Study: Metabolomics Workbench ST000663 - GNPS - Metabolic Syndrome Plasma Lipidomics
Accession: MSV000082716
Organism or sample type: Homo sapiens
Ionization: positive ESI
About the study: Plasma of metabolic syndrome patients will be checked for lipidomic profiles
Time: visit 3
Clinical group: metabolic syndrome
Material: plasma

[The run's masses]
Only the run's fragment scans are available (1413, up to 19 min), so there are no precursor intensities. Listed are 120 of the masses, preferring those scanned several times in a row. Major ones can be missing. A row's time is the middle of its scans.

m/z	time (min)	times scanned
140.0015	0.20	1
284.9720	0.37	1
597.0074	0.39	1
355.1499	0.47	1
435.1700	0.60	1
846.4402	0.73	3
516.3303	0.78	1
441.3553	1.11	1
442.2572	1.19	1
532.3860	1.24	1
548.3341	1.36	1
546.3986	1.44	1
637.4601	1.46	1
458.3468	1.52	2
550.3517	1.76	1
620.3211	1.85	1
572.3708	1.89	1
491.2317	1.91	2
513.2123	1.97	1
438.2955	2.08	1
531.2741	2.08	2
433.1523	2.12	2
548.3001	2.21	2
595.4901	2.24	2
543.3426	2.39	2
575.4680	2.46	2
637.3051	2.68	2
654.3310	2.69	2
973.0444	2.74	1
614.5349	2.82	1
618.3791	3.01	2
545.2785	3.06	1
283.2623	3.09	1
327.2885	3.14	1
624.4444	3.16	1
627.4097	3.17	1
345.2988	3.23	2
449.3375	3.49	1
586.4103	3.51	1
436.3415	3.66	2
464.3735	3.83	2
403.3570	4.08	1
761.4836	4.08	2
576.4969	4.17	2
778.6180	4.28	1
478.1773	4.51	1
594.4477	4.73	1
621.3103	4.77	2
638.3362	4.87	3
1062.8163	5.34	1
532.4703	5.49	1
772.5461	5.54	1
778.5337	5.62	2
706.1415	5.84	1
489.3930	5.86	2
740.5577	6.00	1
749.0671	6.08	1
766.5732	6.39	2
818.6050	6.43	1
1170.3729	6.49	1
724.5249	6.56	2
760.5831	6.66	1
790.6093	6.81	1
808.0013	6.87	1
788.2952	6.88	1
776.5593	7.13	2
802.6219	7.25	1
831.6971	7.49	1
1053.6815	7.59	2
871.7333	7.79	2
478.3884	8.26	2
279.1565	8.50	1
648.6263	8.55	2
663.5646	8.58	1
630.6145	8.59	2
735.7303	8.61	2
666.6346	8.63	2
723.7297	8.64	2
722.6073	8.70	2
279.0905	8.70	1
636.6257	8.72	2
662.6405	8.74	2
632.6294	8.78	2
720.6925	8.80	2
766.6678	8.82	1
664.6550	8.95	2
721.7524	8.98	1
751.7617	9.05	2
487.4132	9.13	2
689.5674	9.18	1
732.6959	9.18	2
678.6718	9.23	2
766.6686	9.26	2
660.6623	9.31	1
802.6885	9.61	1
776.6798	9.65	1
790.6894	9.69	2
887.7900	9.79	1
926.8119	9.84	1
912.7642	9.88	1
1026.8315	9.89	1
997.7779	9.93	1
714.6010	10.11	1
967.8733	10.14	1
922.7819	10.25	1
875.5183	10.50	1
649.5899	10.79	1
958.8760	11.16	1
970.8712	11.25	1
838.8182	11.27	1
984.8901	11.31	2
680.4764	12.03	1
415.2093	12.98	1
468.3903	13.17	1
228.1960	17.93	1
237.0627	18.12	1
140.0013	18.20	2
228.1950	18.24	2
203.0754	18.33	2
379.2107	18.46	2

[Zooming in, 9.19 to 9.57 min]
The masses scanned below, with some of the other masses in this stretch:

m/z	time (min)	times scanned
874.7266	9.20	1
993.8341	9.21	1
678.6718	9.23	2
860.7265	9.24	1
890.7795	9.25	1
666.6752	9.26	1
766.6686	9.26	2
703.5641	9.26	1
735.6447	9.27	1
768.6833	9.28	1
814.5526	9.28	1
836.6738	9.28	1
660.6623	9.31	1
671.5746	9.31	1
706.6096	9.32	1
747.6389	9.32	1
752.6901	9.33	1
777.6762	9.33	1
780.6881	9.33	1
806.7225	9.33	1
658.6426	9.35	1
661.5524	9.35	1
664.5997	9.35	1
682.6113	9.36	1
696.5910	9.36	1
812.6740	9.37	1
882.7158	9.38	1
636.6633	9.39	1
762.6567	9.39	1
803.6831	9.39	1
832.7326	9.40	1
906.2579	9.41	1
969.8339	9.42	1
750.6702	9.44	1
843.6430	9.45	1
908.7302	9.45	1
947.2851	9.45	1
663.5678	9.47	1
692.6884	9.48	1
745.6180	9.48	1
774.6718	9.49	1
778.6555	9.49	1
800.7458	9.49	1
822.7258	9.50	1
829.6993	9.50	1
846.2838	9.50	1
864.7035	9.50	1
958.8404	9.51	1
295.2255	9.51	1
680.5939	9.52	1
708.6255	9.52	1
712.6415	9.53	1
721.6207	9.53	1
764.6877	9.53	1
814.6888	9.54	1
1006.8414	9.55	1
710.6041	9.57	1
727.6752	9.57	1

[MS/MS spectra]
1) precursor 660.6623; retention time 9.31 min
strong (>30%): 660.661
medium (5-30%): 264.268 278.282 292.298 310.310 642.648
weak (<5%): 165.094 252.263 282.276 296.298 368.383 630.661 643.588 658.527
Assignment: Composition C44H86NO2+; not identified further. Estimated probability 0.90. Class: Sphingolipids. A better scan would help confirm this.
Fragment ions: m/z 660.661 C44H86NO2+ (precursor); m/z 310.310 C20H40NO+; m/z 292.298 C20H38N+; m/z 264.268 C18H34N+

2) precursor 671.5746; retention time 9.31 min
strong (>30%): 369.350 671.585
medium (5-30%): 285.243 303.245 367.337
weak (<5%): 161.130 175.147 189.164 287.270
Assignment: Probably CE 20:5, C47H74O2, as [M+H]+. Estimated probability 0.72.
Fragment ions: m/z 369.350 C27H45+; m/z 367.337 C27H43+; m/z 189.164 C14H21+; m/z 175.147 C13H19+

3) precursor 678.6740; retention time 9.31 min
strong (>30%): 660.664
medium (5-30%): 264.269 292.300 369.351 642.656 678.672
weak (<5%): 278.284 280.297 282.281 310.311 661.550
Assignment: A weak lead: Cer 44:1;O2, C44H87NO3, [M+H]+. Estimated probability 0.66.
Fragment ions: m/z 678.672 C44H88NO3+ (precursor); m/z 660.664 C44H86NO2+ (H2O lost); m/z 642.656 C44H84NO+ (2 H2O lost); m/z 369.351 C27H45+; m/z 310.311 C20H40NO+; m/z 292.300 C20H38N+; m/z 278.284 C19H36N+; m/z 264.269 C18H34N+

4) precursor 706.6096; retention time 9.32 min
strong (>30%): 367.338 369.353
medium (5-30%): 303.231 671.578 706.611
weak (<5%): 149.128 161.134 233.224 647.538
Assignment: Lipid CE 20:4;O (C47H76O3, [M+NH4]+); chains and positions are not fixed. Estimated probability 0.92.
Fragment ions: m/z 706.611 C47H80NO3+ (precursor); m/z 671.578 C47H75O2+ (H2O + NH3 lost); m/z 369.353 C27H45+; m/z 367.338 C27H43+; m/z 303.231 C20H31O2+

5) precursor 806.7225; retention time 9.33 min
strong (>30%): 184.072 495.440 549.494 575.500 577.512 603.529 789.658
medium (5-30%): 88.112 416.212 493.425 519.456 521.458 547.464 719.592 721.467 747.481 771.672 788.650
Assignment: Formula only (level 4): ion C50H96NO6+; adduct uncertain.
Fragment ions: m/z 575.500 C37H67O4+; m/z 521.458 C33H61O4+; m/z 495.440 C31H59O4+; m/z 493.425 C31H57O4+; m/z 88.112 C5H14N+

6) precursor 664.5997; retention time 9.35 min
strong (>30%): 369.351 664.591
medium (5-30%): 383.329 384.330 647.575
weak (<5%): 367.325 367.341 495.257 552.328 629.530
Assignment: Lipid: CE 18:3 (C45H74O2, [M+NH4]+).
Fragment ions: m/z 647.575 C45H75O2+ (NH3 lost); m/z 383.329 C27H43O+; m/z 369.351 C27H45+

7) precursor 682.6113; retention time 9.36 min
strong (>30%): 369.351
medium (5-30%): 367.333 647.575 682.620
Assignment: Lipid CE 18:2;O (C45H76O3, [M+NH4]+); chains and positions are not fixed. Estimated probability 0.96.
Fragment ions: m/z 682.620 C45H80NO3+ (precursor); m/z 647.575 C45H75O2+ (H2O + NH3 lost); m/z 369.351 C27H45+

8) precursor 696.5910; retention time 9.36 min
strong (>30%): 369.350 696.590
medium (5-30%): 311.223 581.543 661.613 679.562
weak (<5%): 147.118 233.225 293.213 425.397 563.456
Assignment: C45H78NO4+; most likely C45H74O4 as [M+NH4]+. No structure assigned. Estimated probability 0.96. Class: Steroids and steroid derivatives.
Fragment ions: m/z 696.590 C45H78NO4+ (precursor); m/z 679.562 C45H75O4+ (NH3 lost); m/z 369.350 C27H45+; m/z 311.223 C18H31O4+; m/z 293.213 C18H29O3+; m/z 233.225 C17H29+

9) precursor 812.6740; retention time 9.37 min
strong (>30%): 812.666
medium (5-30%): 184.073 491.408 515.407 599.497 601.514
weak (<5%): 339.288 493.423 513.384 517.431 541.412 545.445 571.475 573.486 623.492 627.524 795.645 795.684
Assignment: The ion is best explained as C51H90NO6+.
Fragment ions: m/z 795.645 C51H87O6+ (NH3 lost); m/z 627.524 C40H69NO4+•; m/z 623.492 C40H65NO4+•; m/z 573.486 C37H65O4+; m/z 571.475 C37H63O4+; m/z 545.445 C34H59NO4+•; m/z 541.412 C34H55NO4+•; m/z 515.407 C33H55O4+; m/z 513.384 C32H51NO4+•; m/z 493.423 C31H57O4+; m/z 491.408 C31H55O4+; m/z 339.288 C21H39O3+

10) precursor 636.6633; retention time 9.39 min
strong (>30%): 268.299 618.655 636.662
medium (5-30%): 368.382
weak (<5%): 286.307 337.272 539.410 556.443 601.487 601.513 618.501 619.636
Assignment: C42H86NO2+; most likely C42H85NO2 as [M+H]+. No structure assigned. A better scan would help confirm this. Estimated probability 0.83.
Possible structures for C42H85NO2 [M+H]+ (probability): N-[(2S,3R)-3-hydroxyoctadecan-2-yl]tetracosanamide, CCCCCCCCCCCCCCCCCCCCCCCC(=O)NC(C)C(O)CCCCCCCCCCCCCCC 0.17; N-(1-hydroxyoctadecan-2-yl)tetracosanamide, CCCCCCCCCCCCCCCCCCCCCCCC(=O)NC(CO)CCCCCCCCCCCCCCCC 0.06; not listed 0.77
Fragment ions: m/z 636.662 C42H86NO2+ (precursor); m/z 619.636 C42H83O2+ (NH3 lost); m/z 618.655 C42H84NO+ (H2O lost); m/z 268.299 C18H38N+

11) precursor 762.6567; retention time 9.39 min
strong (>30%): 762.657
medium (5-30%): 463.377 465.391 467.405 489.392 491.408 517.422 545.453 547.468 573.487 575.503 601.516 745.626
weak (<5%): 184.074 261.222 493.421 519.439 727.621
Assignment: Composition C47H88NO6+; not identified further. Estimated probability 1.00. Class: Glycerolipids.
Fragment ions: m/z 762.657 C47H88NO6+ (precursor); m/z 727.621 C47H83O5+ (H2O + NH3 lost); m/z 601.516 C39H69O4+ (C8H19NO2 lost); m/z 575.503 C37H67O4+ (C10H21NO2 lost); m/z 573.487 C37H65O4+ (C10H23NO2 lost); m/z 547.468 C35H63O4+; m/z 545.453 C35H61O4+; m/z 519.439 C33H59O4+; m/z 517.422 C33H57O4+; m/z 491.408 C31H55O4+; m/z 489.392 C31H53O4+; m/z 465.391 C29H53O4+; m/z 463.377 C29H51O4+; m/z 261.222 C18H29O+

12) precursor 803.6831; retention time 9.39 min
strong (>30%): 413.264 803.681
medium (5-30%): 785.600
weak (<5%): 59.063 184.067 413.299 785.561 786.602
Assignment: Composition C49H91N2O6+; not identified further. Another ion of the same compound would help confirm this. Estimated probability 0.96.
Fragment ions: m/z 803.681 C49H91N2O6+ (precursor); m/z 413.299 C22H41N2O5+; m/z 413.264 C21H37N2O6+

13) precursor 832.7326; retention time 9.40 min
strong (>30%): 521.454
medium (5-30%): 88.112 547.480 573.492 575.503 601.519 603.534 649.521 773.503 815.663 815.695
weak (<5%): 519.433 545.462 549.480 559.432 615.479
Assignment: triacylglycerol; TG 49:3; C52H94O6; [M+NH4]+.
Fragment ions: m/z 603.534 C39H71O4+; m/z 601.519 C39H69O4+; m/z 575.503 C37H67O4+; m/z 573.492 C37H65O4+; m/z 521.454 C33H61O4+; m/z 88.112 C5H14N+

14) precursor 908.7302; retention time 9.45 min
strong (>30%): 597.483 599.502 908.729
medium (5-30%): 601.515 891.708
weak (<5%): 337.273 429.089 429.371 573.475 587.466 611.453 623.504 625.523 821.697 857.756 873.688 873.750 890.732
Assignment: C57H98NO7+; most likely C57H94O7 as [M+NH4]+. No structure assigned. Estimated probability 0.93. Class: Glycerolipids.
Fragment ions: m/z 908.729 C57H98NO7+ (precursor); m/z 891.708 C57H95O7+ (NH3 lost); m/z 821.697 C54H93O5+ (C3H5NO2 lost); m/z 625.523 C41H69O4+; m/z 623.504 C41H67O4+; m/z 599.502 C39H67O4+; m/z 587.466 C37H63O5+; m/z 429.371 C29H49O2+; m/z 337.273 C21H37O3+

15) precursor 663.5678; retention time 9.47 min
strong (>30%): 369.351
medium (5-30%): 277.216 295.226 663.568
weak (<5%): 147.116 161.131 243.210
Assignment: C45H75O3+; most likely C45H74O3 as [M+H]+. No structure assigned. Estimated probability 1.00. Class: Steroids and steroid derivatives.
Possible structures for C45H74O3 [M+H]+ (probability): CCCCCc1oc(CCCCCCC(=O)OC2CCC3(C)C(=CCC4C3CCC3(C)C(C(C)CCCC(C)C)CCC43)C2)c(C)c1C 0.14; not listed 0.86
Fragment ions: m/z 663.568 C45H75O3+ (precursor); m/z 369.351 C27H45+; m/z 295.226 C18H31O3+; m/z 277.216 C18H29O2+

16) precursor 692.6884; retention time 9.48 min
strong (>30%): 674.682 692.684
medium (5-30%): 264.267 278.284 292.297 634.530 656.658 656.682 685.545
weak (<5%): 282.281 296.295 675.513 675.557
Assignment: Lipid Cer 45:1;O2 (C45H89NO3, [M+H]+); chains and positions are not fixed. A better scan would help confirm this. Estimated probability 0.90.
Fragment ions: m/z 692.684 C45H90NO3+ (precursor); m/z 674.682 C45H88NO2+ (H2O lost); m/z 296.295 C19H38NO+; m/z 278.284 C19H36N+; m/z 264.267 C18H34N+

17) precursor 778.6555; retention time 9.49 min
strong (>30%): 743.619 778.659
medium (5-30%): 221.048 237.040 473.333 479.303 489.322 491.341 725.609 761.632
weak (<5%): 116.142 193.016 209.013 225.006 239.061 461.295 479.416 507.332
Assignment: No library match. Formula: undetermined. Mass differences fit NH3 to 761.632, H2O + NH3 to 743.619.

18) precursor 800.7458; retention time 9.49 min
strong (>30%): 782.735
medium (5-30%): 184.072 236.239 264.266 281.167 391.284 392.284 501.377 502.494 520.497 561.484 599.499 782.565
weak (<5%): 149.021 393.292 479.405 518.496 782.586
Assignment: Probably Cer 52:4;O3, C52H97NO4, as [M+H]+. A better scan would help confirm this. Estimated probability 0.71.
Fragment ions: m/z 782.735 C52H96NO3+ (H2O lost); m/z 518.496 C34H64NO2+; m/z 391.284 C24H39O4+; m/z 236.239 C16H30N+

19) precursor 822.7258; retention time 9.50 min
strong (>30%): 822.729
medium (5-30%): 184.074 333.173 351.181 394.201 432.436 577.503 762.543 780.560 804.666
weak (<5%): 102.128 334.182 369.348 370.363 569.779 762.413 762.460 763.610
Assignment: Comes out with scan 18, and the two masses fit one molecule, C52H97NO4, as [M+H]+ there and [M+Na]+ here. Without that clue: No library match. Formula: undetermined. Small ions: 102.128 C6H16N+.

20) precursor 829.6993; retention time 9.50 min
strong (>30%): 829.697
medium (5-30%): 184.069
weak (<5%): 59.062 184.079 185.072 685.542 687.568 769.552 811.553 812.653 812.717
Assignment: Ion formula probably C51H93N2O6+. Another ion of the same compound would help confirm this.

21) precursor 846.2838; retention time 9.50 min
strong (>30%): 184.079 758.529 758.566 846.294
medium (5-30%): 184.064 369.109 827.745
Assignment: Likely siloxane background ion. A better scan would help confirm this. Estimated probability 0.89.

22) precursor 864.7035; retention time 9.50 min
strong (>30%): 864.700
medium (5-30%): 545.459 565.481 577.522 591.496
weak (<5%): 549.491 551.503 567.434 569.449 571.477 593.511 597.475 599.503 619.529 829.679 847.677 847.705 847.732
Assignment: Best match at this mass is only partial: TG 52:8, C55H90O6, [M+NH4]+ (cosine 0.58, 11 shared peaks). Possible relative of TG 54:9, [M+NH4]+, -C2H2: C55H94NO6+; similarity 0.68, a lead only. Formula: undetermined. Mass differences fit NH3 to 847.677.

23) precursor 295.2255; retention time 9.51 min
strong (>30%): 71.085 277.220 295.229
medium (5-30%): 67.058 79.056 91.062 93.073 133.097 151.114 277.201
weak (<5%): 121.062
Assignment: C18H31O3+; most likely C18H30O3 as [M+H]+. No structure assigned.

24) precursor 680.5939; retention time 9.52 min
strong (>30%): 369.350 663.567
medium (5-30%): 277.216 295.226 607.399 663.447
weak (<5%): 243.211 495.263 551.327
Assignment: Appears at about the same time as scan 15, and together they fit one molecule, C45H74O3, as [M+H]+ there and [M+NH4]+ here. That would make the ion C45H78NO3+.
Possible structures for C45H74O3 [M+NH4]+ (probability): CCCCCc1oc(CCCCCCC(=O)OC2CCC3(C)C(=CCC4C3CCC3(C)C(C(C)CCCC(C)C)CCC43)C2)c(C)c1C 0.14; CCCc1oc(CCCCCCCCC(=O)OC2CCC3(C)C(=CCC4C3CCC3(C)C(C(C)CCCC(C)C)CCC43)C2)c(C)c1C 0.10; not listed 0.76
Fragment ions: m/z 663.567 C45H75O3+ (NH3 lost); m/z 369.350 C27H45+; m/z 295.226 C18H31O3+; m/z 277.216 C18H29O2+

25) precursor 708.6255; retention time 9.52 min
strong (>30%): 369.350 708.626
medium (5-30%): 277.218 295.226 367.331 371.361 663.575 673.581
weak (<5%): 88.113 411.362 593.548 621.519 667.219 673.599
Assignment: [M+NH4]+ of C47H78O3; a weak lead is CCCCCc1oc(CCCCCCCCC(=O)OC2CCC3(C)C(=CCC4C3CCC3(C)C(C(C)CCCC(C)C)CCC43)C2)c(C)c1C or something close to it. Estimated probability 0.52. Class: Steroids and steroid derivatives.
Possible structures for C47H78O3 [M+NH4]+ (probability): CCCCCc1oc(CCCCCCCCC(=O)OC2CCC3(C)C(=CCC4C3CCC3(C)C(C(C)CCCC(C)C)CCC43)C2)c(C)c1C 0.06; CCCCCCc1cc(C)c(CCCCCCCCC(=O)OC2CCC3(C)C(=CCC4C3CCC3(C)C(C(C)CCCC(C)C)CCC43)C2)o1 0.06; CCCc1oc(CCCCCCCCCCC(=O)OC2CCC3(C)C(=CCC4C3CCC3(C)C(C(C)CCCC(C)C)CCC43)C2)c(C)c1C 0.04; not listed 0.84
Fragment ions: m/z 708.626 C47H82NO3+ (precursor); m/z 663.575 C45H75O3+ (C2H7N lost); m/z 411.362 C29H47O+; m/z 369.350 C27H45+; m/z 295.226 C18H31O3+

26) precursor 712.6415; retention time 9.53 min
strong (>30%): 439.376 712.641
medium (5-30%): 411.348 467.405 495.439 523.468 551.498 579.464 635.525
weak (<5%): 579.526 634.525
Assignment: [M+NH4]+ of TG 40:0, C43H82O6 (rule-based lipid annotation). Sum composition; the individual chains are not resolved.
Fragment ions: m/z 712.641 C43H86NO6+ (precursor); m/z 495.439 C31H59O4+; m/z 439.376 C27H51O4+; m/z 411.348 C25H47O4+

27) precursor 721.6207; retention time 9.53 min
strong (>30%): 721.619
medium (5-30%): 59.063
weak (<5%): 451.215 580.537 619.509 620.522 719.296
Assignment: Composition C47H81N2O3+; not identified further. Another ion of the same compound would help confirm this.

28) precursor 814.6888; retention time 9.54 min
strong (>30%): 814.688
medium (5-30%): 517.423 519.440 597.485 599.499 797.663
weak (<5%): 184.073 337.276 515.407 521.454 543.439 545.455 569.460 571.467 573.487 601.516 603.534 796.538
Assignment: triacylglycerol; TG 48:5; C51H88O6; [M+NH4]+.
Fragment ions: m/z 814.688 C51H92NO6+ (precursor); m/z 797.663 C51H89O6+ (NH3 lost); m/z 603.534 C39H71O4+; m/z 601.516 C39H69O4+; m/z 597.485 C39H65O4+; m/z 573.487 C37H65O4+; m/z 569.460 C37H61O4+; m/z 545.455 C35H61O4+; m/z 543.439 C35H59O4+; m/z 521.454 C33H61O4+; m/z 519.440 C33H59O4+; m/z 517.423 C33H57O4+; m/z 515.407 C33H55O4+; m/z 337.276 C21H37O3+

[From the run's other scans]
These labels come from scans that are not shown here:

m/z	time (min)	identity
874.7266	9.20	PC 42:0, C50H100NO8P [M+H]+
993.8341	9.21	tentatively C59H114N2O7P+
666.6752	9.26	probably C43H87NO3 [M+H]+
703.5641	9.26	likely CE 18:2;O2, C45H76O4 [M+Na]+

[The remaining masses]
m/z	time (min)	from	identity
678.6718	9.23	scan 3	tentatively Cer 44:1;O2, C44H87NO3 [M+H]+
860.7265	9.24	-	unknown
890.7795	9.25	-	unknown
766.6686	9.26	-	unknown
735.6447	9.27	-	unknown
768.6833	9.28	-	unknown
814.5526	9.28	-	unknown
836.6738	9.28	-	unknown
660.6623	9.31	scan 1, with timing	probably [M+H-H2O]+ of the molecule that gives 678.6718 (tentatively Cer 44:1;O2)
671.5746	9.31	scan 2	likely CE 20:5, C47H74O2 [M+H]+
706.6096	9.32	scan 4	CE 20:4;O, C47H76O3 [M+NH4]+
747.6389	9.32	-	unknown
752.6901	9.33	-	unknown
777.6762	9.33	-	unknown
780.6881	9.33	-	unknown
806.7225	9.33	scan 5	C50H96NO6+
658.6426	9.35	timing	probably [M+Na]+ of the molecule that gives 636.6633 (C42H85NO2)
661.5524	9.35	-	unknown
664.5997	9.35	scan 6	CE 18:3, C45H74O2 [M+NH4]+
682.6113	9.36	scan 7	CE 18:2;O, C45H76O3 [M+NH4]+
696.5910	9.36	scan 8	probably C45H74O4 [M+NH4]+
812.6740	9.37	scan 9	C51H90NO6+
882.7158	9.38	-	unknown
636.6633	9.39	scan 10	probably C42H85NO2 [M+H]+
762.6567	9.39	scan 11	C47H88NO6+
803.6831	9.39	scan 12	probably C49H91N2O6+
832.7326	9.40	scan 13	TG 49:3, C52H94O6 [M+NH4]+
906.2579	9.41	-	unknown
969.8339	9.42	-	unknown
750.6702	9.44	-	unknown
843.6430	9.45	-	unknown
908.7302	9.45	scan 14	probably C57H94O7 [M+NH4]+
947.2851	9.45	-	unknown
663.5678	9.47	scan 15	probably C45H74O3 [M+H]+
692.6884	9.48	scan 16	likely Cer 45:1;O2, C45H89NO3 [M+H]+
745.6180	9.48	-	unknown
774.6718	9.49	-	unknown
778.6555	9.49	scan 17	unknown
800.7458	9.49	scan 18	likely Cer 52:4;O3, C52H97NO4 [M+H]+
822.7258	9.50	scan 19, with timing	probably [M+Na]+ of the molecule that gives 800.7458 (likely Cer 52:4;O3)
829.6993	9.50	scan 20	tentatively C51H93N2O6+
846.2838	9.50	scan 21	probably a siloxane background ion
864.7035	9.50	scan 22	unknown
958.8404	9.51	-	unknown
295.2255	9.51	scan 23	probably C18H30O3 [M+H]+
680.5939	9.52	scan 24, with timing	probably [M+NH4]+ of the molecule that gives 663.5678 (C45H74O3)
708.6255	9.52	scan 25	tentatively CCCCCc1oc(CCCCCCCCC(=O)OC2CCC3(C)C(=CCC4C3CCC3(C)C(C(C)CCCC(C)C)CCC43)C2)c(C)c1C or an isomer, C47H78O3 [M+NH4]+
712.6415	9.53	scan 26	TG 40:0, C43H82O6 [M+NH4]+
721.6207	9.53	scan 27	probably C47H81N2O3+
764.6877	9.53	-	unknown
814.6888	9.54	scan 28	TG 48:5, C51H88O6 [M+NH4]+
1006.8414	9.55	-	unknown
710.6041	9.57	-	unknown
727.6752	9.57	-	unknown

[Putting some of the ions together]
- At 9.23 min, 2 masses probably come from one molecule, tentatively Cer 44:1;O2 (C44H87NO3): 678.6718 [M+H]+ and 660.6623 [M+H-H2O]+.
- At 9.39 min, 2 masses probably come from one molecule, C42H85NO2: 636.6633 [M+H]+ and 658.6426 [M+Na]+.
- At 9.47 min, 2 masses probably come from one molecule, C45H74O3: 663.5678 [M+H]+ and 680.5939 [M+NH4]+.
- At 9.49 min, 2 masses probably come from one molecule, likely Cer 52:4;O3 (C52H97NO4): 800.7458 [M+H]+ and 822.7258 [M+Na]+.